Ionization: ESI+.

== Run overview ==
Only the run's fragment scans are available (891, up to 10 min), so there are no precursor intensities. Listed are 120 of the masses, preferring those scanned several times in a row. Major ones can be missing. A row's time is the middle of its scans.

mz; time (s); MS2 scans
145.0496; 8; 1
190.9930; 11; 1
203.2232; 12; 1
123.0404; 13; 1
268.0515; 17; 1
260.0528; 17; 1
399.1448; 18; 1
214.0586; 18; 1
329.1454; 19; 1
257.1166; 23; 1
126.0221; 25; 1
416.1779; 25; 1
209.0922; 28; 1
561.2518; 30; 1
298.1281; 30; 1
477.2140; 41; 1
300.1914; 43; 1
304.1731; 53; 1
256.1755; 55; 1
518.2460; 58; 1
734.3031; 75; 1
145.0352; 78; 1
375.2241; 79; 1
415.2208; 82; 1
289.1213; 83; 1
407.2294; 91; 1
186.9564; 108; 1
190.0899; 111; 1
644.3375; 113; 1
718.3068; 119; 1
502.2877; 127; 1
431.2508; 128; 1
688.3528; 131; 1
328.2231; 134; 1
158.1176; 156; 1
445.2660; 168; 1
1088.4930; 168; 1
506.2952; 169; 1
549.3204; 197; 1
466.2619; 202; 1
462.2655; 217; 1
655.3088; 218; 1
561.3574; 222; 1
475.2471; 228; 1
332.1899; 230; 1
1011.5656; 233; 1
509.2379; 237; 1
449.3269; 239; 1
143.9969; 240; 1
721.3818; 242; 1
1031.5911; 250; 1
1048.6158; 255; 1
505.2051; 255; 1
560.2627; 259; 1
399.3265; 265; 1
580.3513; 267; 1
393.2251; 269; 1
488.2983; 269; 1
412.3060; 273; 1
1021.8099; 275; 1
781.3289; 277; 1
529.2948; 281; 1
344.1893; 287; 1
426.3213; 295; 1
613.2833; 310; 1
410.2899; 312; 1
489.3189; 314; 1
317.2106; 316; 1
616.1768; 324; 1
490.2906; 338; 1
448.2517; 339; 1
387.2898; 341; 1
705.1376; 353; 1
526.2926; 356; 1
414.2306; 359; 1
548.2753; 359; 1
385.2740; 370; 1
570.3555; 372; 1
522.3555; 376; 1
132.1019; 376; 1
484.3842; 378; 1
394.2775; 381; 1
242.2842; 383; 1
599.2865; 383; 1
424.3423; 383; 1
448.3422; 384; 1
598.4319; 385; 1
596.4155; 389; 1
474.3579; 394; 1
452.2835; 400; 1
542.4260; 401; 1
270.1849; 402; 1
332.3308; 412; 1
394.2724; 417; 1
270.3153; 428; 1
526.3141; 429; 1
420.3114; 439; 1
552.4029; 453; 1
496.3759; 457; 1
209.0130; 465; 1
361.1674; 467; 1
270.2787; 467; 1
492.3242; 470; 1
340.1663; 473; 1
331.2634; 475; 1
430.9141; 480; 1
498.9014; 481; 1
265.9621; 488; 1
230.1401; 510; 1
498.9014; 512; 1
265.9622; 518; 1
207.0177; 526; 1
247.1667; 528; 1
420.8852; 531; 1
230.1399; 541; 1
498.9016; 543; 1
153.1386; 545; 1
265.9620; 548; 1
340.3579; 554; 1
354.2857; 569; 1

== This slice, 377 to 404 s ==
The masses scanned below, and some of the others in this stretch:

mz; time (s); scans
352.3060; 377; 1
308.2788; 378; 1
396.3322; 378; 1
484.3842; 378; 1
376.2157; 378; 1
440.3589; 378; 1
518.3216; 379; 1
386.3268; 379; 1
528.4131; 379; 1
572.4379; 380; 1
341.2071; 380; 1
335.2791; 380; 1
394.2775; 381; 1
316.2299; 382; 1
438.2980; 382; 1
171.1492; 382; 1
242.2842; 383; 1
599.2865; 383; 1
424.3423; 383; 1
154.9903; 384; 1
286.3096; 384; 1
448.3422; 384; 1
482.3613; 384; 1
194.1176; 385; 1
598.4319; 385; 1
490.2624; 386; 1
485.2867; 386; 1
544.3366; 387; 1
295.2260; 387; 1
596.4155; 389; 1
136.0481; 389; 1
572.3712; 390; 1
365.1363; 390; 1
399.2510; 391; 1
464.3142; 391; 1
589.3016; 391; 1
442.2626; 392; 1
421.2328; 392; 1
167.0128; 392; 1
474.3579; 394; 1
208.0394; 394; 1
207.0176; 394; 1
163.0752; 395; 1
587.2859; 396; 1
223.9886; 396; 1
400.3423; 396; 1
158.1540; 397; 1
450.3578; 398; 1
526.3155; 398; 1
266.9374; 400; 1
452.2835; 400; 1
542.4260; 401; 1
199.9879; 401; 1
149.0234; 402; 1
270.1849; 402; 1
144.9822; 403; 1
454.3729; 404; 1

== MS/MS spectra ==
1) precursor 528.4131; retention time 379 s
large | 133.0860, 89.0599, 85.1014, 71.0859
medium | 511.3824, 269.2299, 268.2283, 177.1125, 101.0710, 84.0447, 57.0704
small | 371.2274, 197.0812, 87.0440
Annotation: Tentatively CCCCCCCCCCOCCOCCOCCOCCOCCOCCOCCOCCO or a related isomer (C26H54O9, [M+NH4]+). Estimated probability 0.70. Likely class: Organooxygen compounds.
Assigned peaks: 371.2274: C16H35O9+ | 268.2283: C16H30NO2+ | 197.0812: C10H13O4+ | 177.1125: C8H17O4+ | 133.0860: C6H13O3+ | 89.0599: C4H9O2+ | 85.1014: C6H13+ | 71.0859: C5H11+ | 57.0704: C4H9+

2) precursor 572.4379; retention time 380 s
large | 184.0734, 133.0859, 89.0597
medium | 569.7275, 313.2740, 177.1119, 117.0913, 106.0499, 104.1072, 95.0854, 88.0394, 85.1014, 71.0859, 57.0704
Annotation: Fragments with one fitting formula: 133.0859 C6H13O3+, 117.0913 C6H13O2+, 106.0499 C3H8NO3+, 104.1072 C5H14NO+, 95.0854 C7H11+, 89.0597 C4H9O2+, 88.0394 C3H6NO2+, 85.1014 C6H13+, 71.0859 C5H11+, 57.0704 C4H9+.

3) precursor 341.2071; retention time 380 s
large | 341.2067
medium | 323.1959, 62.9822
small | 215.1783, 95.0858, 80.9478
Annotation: Neutral losses: H2O to 323.1959. Fragments with one fitting formula: 95.0858 C7H11+.

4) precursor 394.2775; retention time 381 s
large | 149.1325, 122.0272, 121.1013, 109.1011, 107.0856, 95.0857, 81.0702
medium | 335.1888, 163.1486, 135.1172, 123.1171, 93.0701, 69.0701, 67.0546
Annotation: Tentatively S-geranylgeranyl-cysteine, CC(C)=CCCC(C)=CCCC(C)=CCCC(C)=CCSCC(N)C(=O)O (C23H39NO2S, [M+H]+). Estimated probability 0.57.
Ranked candidates for C23H39NO2S [M+H]+: 57% S-geranylgeranyl-cysteine, CC(C)=CCCC(C)=CCCC(C)=CCCC(C)=CCSCC(N)C(=O)O | 6% CC(C)=CCCC(C)=CCC(C=C(C)CCC=C(C)C)SCC(N)C(=O)O | 5% CC(C)=CCCC(C)=CCCC(C)=CCCC(C)=CCNC(CS)C(=O)O | 3% CC(C)=CCCC(C)=CCCC(C)=CCCC(C)=CCOC(=O)C(N)CS | 29% something else
Assigned peaks: 163.1486: C12H19+ | 149.1325: C11H17+ | 135.1172: C10H15+ | 123.1171: C9H15+ | 122.0272: C3H8NO2S+ | 121.1013: C9H13+ | 109.1011: C8H13+ | 107.0856: C8H11+ | 95.0857: C7H11+ | 93.0701: C7H9+ | 81.0702: C6H9+ | 69.0701: C5H9+ | 67.0546: C5H7+

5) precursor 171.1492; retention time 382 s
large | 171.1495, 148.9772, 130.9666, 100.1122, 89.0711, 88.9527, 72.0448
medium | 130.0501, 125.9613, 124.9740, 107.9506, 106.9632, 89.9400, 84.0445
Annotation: C9H19N2O+; most likely C9H18N2O as [M+H]+. No structure assigned. Much of the strong signal is not assigned to this ion.

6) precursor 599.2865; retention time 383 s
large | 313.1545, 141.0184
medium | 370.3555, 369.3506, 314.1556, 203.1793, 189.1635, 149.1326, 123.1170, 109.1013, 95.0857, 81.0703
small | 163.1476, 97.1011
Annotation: Ion formula probably C34H39N4O6+. Estimated probability 0.67.
Ranked candidates for C34H38N4O6 [M+H]+: 17% C=CC1=C(C)C(=O)NC1=Cc1[nH]c(C(C)c2[nH]c(C=C3NC(=O)C(C)=C3C=C)c(C)c2CCC(=O)O)c(CCC(=O)O)c1C | 4% C=CC1=C(C)C(=Cc2[nH]c(C(C)c3[nH]c(C=C4NC(=O)C(C)=C4C=C)c(C)c3CCC(=O)O)c(CCC(=O)O)c2C)NC1=O (in silico) | 79% something else
Assigned peaks: 313.1545: C18H21N2O3+ | 203.1793: C15H23+ | 189.1635: C14H21+ | 163.1476: C12H19+ | 149.1326: C11H17+ | 141.0184: C6H5O4+ | 123.1170: C9H15+ | 109.1013: C8H13+ | 97.1011: C7H13+ | 95.0857: C7H11+ | 81.0703: C6H9+

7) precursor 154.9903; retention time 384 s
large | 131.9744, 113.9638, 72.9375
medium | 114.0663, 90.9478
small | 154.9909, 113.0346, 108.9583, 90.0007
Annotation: Reads as inorganic or metal-containing ion. Estimated probability 0.80.

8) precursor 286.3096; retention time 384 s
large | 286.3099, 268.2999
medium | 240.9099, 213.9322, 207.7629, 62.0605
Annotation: Ion formula probably C18H40NO+. Estimated probability 0.55.
Assigned peaks: 286.3099: C18H40NO+ (precursor) | 268.2999: C18H38N+ (H2O lost) | 62.0605: C2H8NO+

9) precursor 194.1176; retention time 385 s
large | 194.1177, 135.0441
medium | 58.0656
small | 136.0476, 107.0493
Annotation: Tentatively (4-carboxyphenyl)methyl-trimethylazanium, C[N+](C)(C)Cc1ccc(C(=O)O)cc1 (C11H16NO2, [M]+). Estimated probability 0.58.
Ranked candidates for C11H16NO2 [M]+: 58% (4-carboxyphenyl)methyl-trimethylazanium, C[N+](C)(C)Cc1ccc(C(=O)O)cc1 | 6% (3-carboxyphenyl)methyl-trimethylazanium, C[N+](C)(C)Cc1cccc(C(=O)O)c1 | 36% something else
Assigned peaks: 194.1177: C11H16NO2+ (precursor) | 135.0441: C8H7O2+ (C3H9N lost) | 107.0493: C7H7O+ (C4H9NO lost) | 58.0656: C3H8N+

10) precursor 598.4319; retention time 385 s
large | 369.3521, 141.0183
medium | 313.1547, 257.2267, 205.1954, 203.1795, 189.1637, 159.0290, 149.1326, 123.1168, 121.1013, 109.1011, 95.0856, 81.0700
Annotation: Ion formula probably C33H60NO8+. Estimated probability 0.59.
Assigned peaks: 369.3521: C27H45+ | 257.2267: C19H29+ | 205.1954: C15H25+ | 203.1795: C15H23+ | 189.1637: C14H21+ | 159.0290: C6H7O5+ | 149.1326: C11H17+ | 141.0183: C6H5O4+ | 123.1168: C9H15+ | 121.1013: C9H13+ | 109.1011: C8H13+ | 95.0856: C7H11+ | 81.0700: C6H9+

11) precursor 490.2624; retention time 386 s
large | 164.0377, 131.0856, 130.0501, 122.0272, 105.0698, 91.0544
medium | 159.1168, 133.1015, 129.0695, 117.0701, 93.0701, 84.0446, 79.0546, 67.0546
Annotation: Tentative formulas, best first: C27H40NO5S+, score 0.83. If C27H40NO5S+: fragment formulas: 164.0377 C5H10NO3S+, 159.1168 C12H15+, 133.1015 C10H13+, 131.0856 C10H11+, 130.0501 C5H8NO3+, 129.0695 C10H9+, 122.0272 C3H8NO2S+, 117.0701 C9H9+, 105.0698 C8H9+, 93.0701 C7H9+, 91.0544 C7H7+, 84.0446 C4H6NO+, 79.0546 C6H7+, 67.0546 C5H7+.

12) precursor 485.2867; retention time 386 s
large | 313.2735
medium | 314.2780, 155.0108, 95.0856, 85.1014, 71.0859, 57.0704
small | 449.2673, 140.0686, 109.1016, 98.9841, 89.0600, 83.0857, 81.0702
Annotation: A weak lead: LPG 16:0, C22H45O9P, [M+H]+. Estimated probability 0.69.
Assigned peaks: 313.2735: C19H37O3+ | 155.0108: C3H8O5P+ | 95.0856: C7H11+ | 85.1014: C6H13+ | 71.0859: C5H11+ | 57.0704: C4H9+

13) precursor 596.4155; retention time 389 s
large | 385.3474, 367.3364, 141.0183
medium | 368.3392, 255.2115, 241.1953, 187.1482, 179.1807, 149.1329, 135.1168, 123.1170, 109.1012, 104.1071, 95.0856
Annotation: C33H58NO8+; most likely C33H54O8 as [M+NH4]+. No structure assigned. Estimated probability 0.71.
Assigned peaks: 385.3474: C27H45O+ | 367.3364: C27H43+ | 255.2115: C19H27+ | 241.1953: C18H25+ | 187.1482: C14H19+ | 149.1329: C11H17+ | 141.0183: C6H5O4+ | 135.1168: C10H15+ | 123.1170: C9H15+ | 109.1012: C8H13+ | 95.0856: C7H11+

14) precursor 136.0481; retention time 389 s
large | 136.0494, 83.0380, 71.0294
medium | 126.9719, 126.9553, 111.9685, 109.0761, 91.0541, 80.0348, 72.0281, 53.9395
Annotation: Ion formula probably C4H7N3NaO+. This ion alone may not settle the call.

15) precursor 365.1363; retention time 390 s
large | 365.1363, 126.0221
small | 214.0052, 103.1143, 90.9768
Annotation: Ion formula probably C20H22NaO5+. This ion alone may not settle the call.

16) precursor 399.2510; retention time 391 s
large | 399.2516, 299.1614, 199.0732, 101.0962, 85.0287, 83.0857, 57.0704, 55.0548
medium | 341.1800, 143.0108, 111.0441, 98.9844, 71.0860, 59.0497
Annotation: [M+H]+ of C18H39O7P, probably Tri(butoxyethyl)phosphate, CCCCOCCOP(=O)(OCCOCCCC)OCCOCCCC. Estimated probability 0.84. Likely class: Organic phosphoric acids and derivatives.
Ranked candidates for C18H39O7P [M+H]+: 84% Tri(butoxyethyl)phosphate, CCCCOCCOP(=O)(OCCOCCCC)OCCOCCCC | 16% something else
Assigned peaks: 399.2516: C18H40O7P+ (precursor) | 299.1614: C12H28O6P+ (piece *OP(=O)(OCCOCCCC)OCCOCCCC) | 199.0732: C6H16O5P+ | 143.0108: C2H8O5P+ | 111.0441: C6H7O2+ | 101.0962: C6H13O+ (piece *CCOCCCC) | 98.9844: H4O4P+ | 85.0287: C4H5O2+ | 83.0857: C6H11+ | 71.0860: C5H11+ | 59.0497: C3H7O+ | 57.0704: C4H9+ (piece *CCCC) | 55.0548: C4H7+

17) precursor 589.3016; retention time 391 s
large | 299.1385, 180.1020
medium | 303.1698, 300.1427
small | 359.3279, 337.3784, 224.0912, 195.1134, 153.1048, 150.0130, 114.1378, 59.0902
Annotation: Tentatively C=CC1=C(C)C(Cc2[nH]c(Cc3[nH]c(C=C4NC(=O)C(C)=C4CC)c(C)c3CCC(=O)O)c(CCC(=O)O)c2C)NC1=O or a related isomer (C33H40N4O6, [M+H]+). Estimated probability 0.51. Likely class: Tetrapyrroles and derivatives.
Assigned peaks: 303.1698: C17H23N2O3+ | 299.1385: C17H19N2O3+ | 180.1020: C10H14NO2+

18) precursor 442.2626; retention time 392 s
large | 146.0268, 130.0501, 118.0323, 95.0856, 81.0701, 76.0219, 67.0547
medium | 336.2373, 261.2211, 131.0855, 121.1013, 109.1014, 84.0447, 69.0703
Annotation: C23H40NO5S+; most likely C23H39NO5S as [M+H]+. No structure assigned. Estimated probability 0.84. Likely class: Carboxylic acids and derivatives.
Assigned peaks: 261.2211: C18H29O+ | 146.0268: C5H8NO2S+ | 131.0855: C10H11+ | 130.0501: C5H8NO3+ | 121.1013: C9H13+ | 118.0323: C4H8NOS+ | 109.1014: C8H13+ | 95.0856: C7H11+ | 84.0447: C4H6NO+ | 81.0701: C6H9+ | 76.0219: C2H6NS+ | 69.0703: C5H9+ | 67.0547: C5H7+

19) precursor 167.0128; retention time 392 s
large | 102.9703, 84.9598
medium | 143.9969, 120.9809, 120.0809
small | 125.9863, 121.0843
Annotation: Probably not a sample metabolite as such: calcium adduct ion, CaC5H7N2O2+. Estimated probability 0.86.

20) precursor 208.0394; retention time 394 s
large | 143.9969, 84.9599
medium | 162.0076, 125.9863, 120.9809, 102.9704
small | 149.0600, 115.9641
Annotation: Probably not a sample metabolite as such: calcium adduct ion, CaC7H10N3O2+. Estimated probability 0.80.

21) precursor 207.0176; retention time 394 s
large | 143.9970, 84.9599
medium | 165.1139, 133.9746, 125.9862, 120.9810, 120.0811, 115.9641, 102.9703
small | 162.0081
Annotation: Reads as inorganic or metal-containing ion. Estimated probability 0.80.

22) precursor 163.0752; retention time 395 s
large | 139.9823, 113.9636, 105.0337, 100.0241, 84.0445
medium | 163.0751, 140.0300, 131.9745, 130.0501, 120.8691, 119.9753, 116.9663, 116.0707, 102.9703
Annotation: Ion formula probably C10H11O2+. This scan alone may not settle the call.

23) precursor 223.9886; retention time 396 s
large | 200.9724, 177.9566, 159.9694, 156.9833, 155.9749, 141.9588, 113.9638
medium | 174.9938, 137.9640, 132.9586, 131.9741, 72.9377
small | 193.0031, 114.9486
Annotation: Reads as inorganic or metal-containing ion. Estimated probability 0.80.

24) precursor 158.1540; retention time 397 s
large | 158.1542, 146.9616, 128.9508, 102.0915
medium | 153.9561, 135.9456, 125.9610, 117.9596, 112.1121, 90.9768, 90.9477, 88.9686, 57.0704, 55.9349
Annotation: C9H20NO+; most likely C9H19NO as [M+H]+. No structure assigned.

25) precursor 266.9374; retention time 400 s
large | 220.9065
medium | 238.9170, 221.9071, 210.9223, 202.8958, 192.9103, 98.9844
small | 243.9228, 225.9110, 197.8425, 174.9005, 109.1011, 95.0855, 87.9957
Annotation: Reads as inorganic or metal-containing ion. Estimated probability 0.80.

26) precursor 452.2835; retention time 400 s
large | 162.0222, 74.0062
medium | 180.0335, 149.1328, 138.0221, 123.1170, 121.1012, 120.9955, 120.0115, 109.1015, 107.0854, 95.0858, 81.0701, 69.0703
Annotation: Tentatively CC(=O)NC(CS(=O)CC=C(C)CCC=C(C)CCC=C(C)CCC=C(C)C)C(=O)O (C25H41NO4S, [M+H]+). Estimated probability 0.53.
Ranked candidates for C25H41NO4S [M+H]+: 53% CC(=O)NC(CS(=O)CC=C(C)CCC=C(C)CCC=C(C)CCC=C(C)C)C(=O)O | 47% something else
Assigned peaks: 180.0335: C5H10NO4S+ | 162.0222: C5H8NO3S+ | 149.1328: C11H17+ | 138.0221: C3H8NO3S+ | 123.1170: C9H15+ | 121.1012: C9H13+ | 120.9955: C3H5O3S+ | 120.0115: C3H6NO2S+ | 109.1015: C8H13+ | 107.0854: C8H11+ | 95.0858: C7H11+ | 81.0701: C6H9+ | 74.0062: C2H4NS+ | 69.0703: C5H9+

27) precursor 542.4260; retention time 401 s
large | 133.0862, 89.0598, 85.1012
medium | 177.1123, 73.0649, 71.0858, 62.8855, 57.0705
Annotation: Tentatively CCCCCCCCCCCOCCOCCOCCOCCOCCOCCOCCOCCO or a related isomer (C27H56O9, [M+NH4]+). Estimated probability 0.60. Likely class: Organooxygen compounds.
Assigned peaks: 177.1123: C8H17O4+ | 133.0862: C6H13O3+ | 89.0598: C4H9O2+ | 85.1012: C6H13+ | 73.0649: C4H9O+ | 71.0858: C5H11+ | 57.0705: C4H9+

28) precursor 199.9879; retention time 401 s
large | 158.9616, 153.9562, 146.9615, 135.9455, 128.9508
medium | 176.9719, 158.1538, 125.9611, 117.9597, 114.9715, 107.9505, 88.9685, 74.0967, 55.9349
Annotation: Reads as inorganic or metal-containing ion. Estimated probability 0.80.

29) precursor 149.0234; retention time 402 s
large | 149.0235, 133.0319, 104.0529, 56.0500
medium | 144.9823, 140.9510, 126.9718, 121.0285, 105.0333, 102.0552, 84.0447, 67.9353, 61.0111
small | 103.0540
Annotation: Ion formula probably C8H5O3+. Much of the strong signal is not assigned to this ion.

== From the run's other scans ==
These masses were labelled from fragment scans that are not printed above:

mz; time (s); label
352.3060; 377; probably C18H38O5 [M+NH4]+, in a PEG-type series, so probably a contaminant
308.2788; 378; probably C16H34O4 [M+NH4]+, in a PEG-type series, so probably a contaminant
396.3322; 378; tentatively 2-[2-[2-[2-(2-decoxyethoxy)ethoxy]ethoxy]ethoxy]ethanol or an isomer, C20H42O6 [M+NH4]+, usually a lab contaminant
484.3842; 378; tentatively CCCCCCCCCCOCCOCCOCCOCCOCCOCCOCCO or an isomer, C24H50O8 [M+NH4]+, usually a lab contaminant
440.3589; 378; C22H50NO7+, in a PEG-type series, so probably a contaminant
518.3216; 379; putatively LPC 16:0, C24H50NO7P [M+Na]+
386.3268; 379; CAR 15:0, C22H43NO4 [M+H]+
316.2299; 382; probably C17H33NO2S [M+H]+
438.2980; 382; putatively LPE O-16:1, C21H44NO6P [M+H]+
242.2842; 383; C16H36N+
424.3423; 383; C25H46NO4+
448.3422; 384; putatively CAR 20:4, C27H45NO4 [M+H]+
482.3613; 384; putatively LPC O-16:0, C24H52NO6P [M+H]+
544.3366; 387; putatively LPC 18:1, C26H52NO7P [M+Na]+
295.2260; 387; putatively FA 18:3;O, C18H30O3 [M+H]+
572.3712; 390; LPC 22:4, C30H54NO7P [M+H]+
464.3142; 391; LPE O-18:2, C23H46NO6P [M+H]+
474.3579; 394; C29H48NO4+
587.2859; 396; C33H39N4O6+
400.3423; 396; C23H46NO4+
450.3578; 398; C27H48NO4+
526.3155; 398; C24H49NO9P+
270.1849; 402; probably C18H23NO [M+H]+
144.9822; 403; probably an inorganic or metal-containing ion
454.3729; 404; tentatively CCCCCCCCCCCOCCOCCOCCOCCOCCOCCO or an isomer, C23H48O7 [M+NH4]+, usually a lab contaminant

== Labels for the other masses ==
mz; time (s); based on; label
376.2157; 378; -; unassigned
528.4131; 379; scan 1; tentatively CCCCCCCCCCOCCOCCOCCOCCOCCOCCOCCOCCO or an isomer, C26H54O9 [M+NH4]+, usually a lab contaminant
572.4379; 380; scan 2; unassigned
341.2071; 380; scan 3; unassigned
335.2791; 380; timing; probably [M+H]+ of the molecule that gives 352.3060 (C18H38O5), in a PEG-type series, so probably a contaminant
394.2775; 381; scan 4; tentatively S-geranylgeranyl-cysteine, C23H39NO2S [M+H]+
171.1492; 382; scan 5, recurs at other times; probably C9H18N2O [M+H]+ (the spectrum may be mixed) (perhaps background, or a peak's tail)
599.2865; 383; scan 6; tentatively C34H39N4O6+
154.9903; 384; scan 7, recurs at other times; probably an inorganic or metal-containing ion (perhaps background, or a peak's tail)
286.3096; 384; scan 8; tentatively C18H40NO+
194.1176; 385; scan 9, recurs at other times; tentatively (4-carboxyphenyl)methyl-trimethylazanium, C11H16NO2 [M]+, usually a lab contaminant (perhaps background, or a peak's tail)
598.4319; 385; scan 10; tentatively C33H60NO8+
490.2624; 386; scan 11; unassigned
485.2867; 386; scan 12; tentatively LPG 16:0, C22H45O9P [M+H]+
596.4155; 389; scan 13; probably C33H54O8 [M+NH4]+
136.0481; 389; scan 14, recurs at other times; tentatively C4H7N3NaO+ (perhaps background, or a peak's tail)
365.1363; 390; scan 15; tentatively C20H22NaO5+
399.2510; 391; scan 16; likely Tri(butoxyethyl)phosphate, C18H39O7P [M+H]+, usually a lab contaminant
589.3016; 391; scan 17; tentatively C=CC1=C(C)C(Cc2[nH]c(Cc3[nH]c(C=C4NC(=O)C(C)=C4CC)c(C)c3CCC(=O)O)c(CCC(=O)O)c2C)NC1=O or an isomer, C33H40N4O6 [M+H]+
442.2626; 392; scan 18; probably C23H39NO5S [M+H]+
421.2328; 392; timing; probably [M+Na]+ of the molecule that gives 399.2510 (likely Tri(butoxyethyl)phosphate), usually a lab contaminant
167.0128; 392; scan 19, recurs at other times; probably a calcium adduct ion (perhaps background, or a peak's tail)
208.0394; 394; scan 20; probably a calcium adduct ion
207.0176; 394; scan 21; probably an inorganic or metal-containing ion
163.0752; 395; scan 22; tentatively C10H11O2+
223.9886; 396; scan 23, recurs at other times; probably an inorganic or metal-containing ion (perhaps background, or a peak's tail)
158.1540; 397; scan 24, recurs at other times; probably C9H19NO [M+H]+ (perhaps background, or a peak's tail)
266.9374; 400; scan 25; probably an inorganic or metal-containing ion
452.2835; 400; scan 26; tentatively CC(=O)NC(CS(=O)CC=C(C)CCC=C(C)CCC=C(C)CCC=C(C)C)C(=O)O, C25H41NO4S [M+H]+
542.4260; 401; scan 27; tentatively CCCCCCCCCCCOCCOCCOCCOCCOCCOCCOCCOCCO or an isomer, C27H56O9 [M+NH4]+, usually a lab contaminant
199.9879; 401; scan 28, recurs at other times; probably an inorganic or metal-containing ion (perhaps background, or a peak's tail)
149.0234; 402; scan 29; tentatively C8H5O3+ (the spectrum may be mixed)

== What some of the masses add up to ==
- At 377 s, 2 masses probably come from one molecule, C18H38O5, in a PEG-type series, so probably a contaminant: 352.3060 [M+NH4]+ and 335.2791 [M+H]+.
- At 391 s, 2 masses probably come from one molecule, likely Tri(butoxyethyl)phosphate (C18H39O7P), usually a lab contaminant: 399.2510 [M+H]+ and 421.2328 [M+Na]+.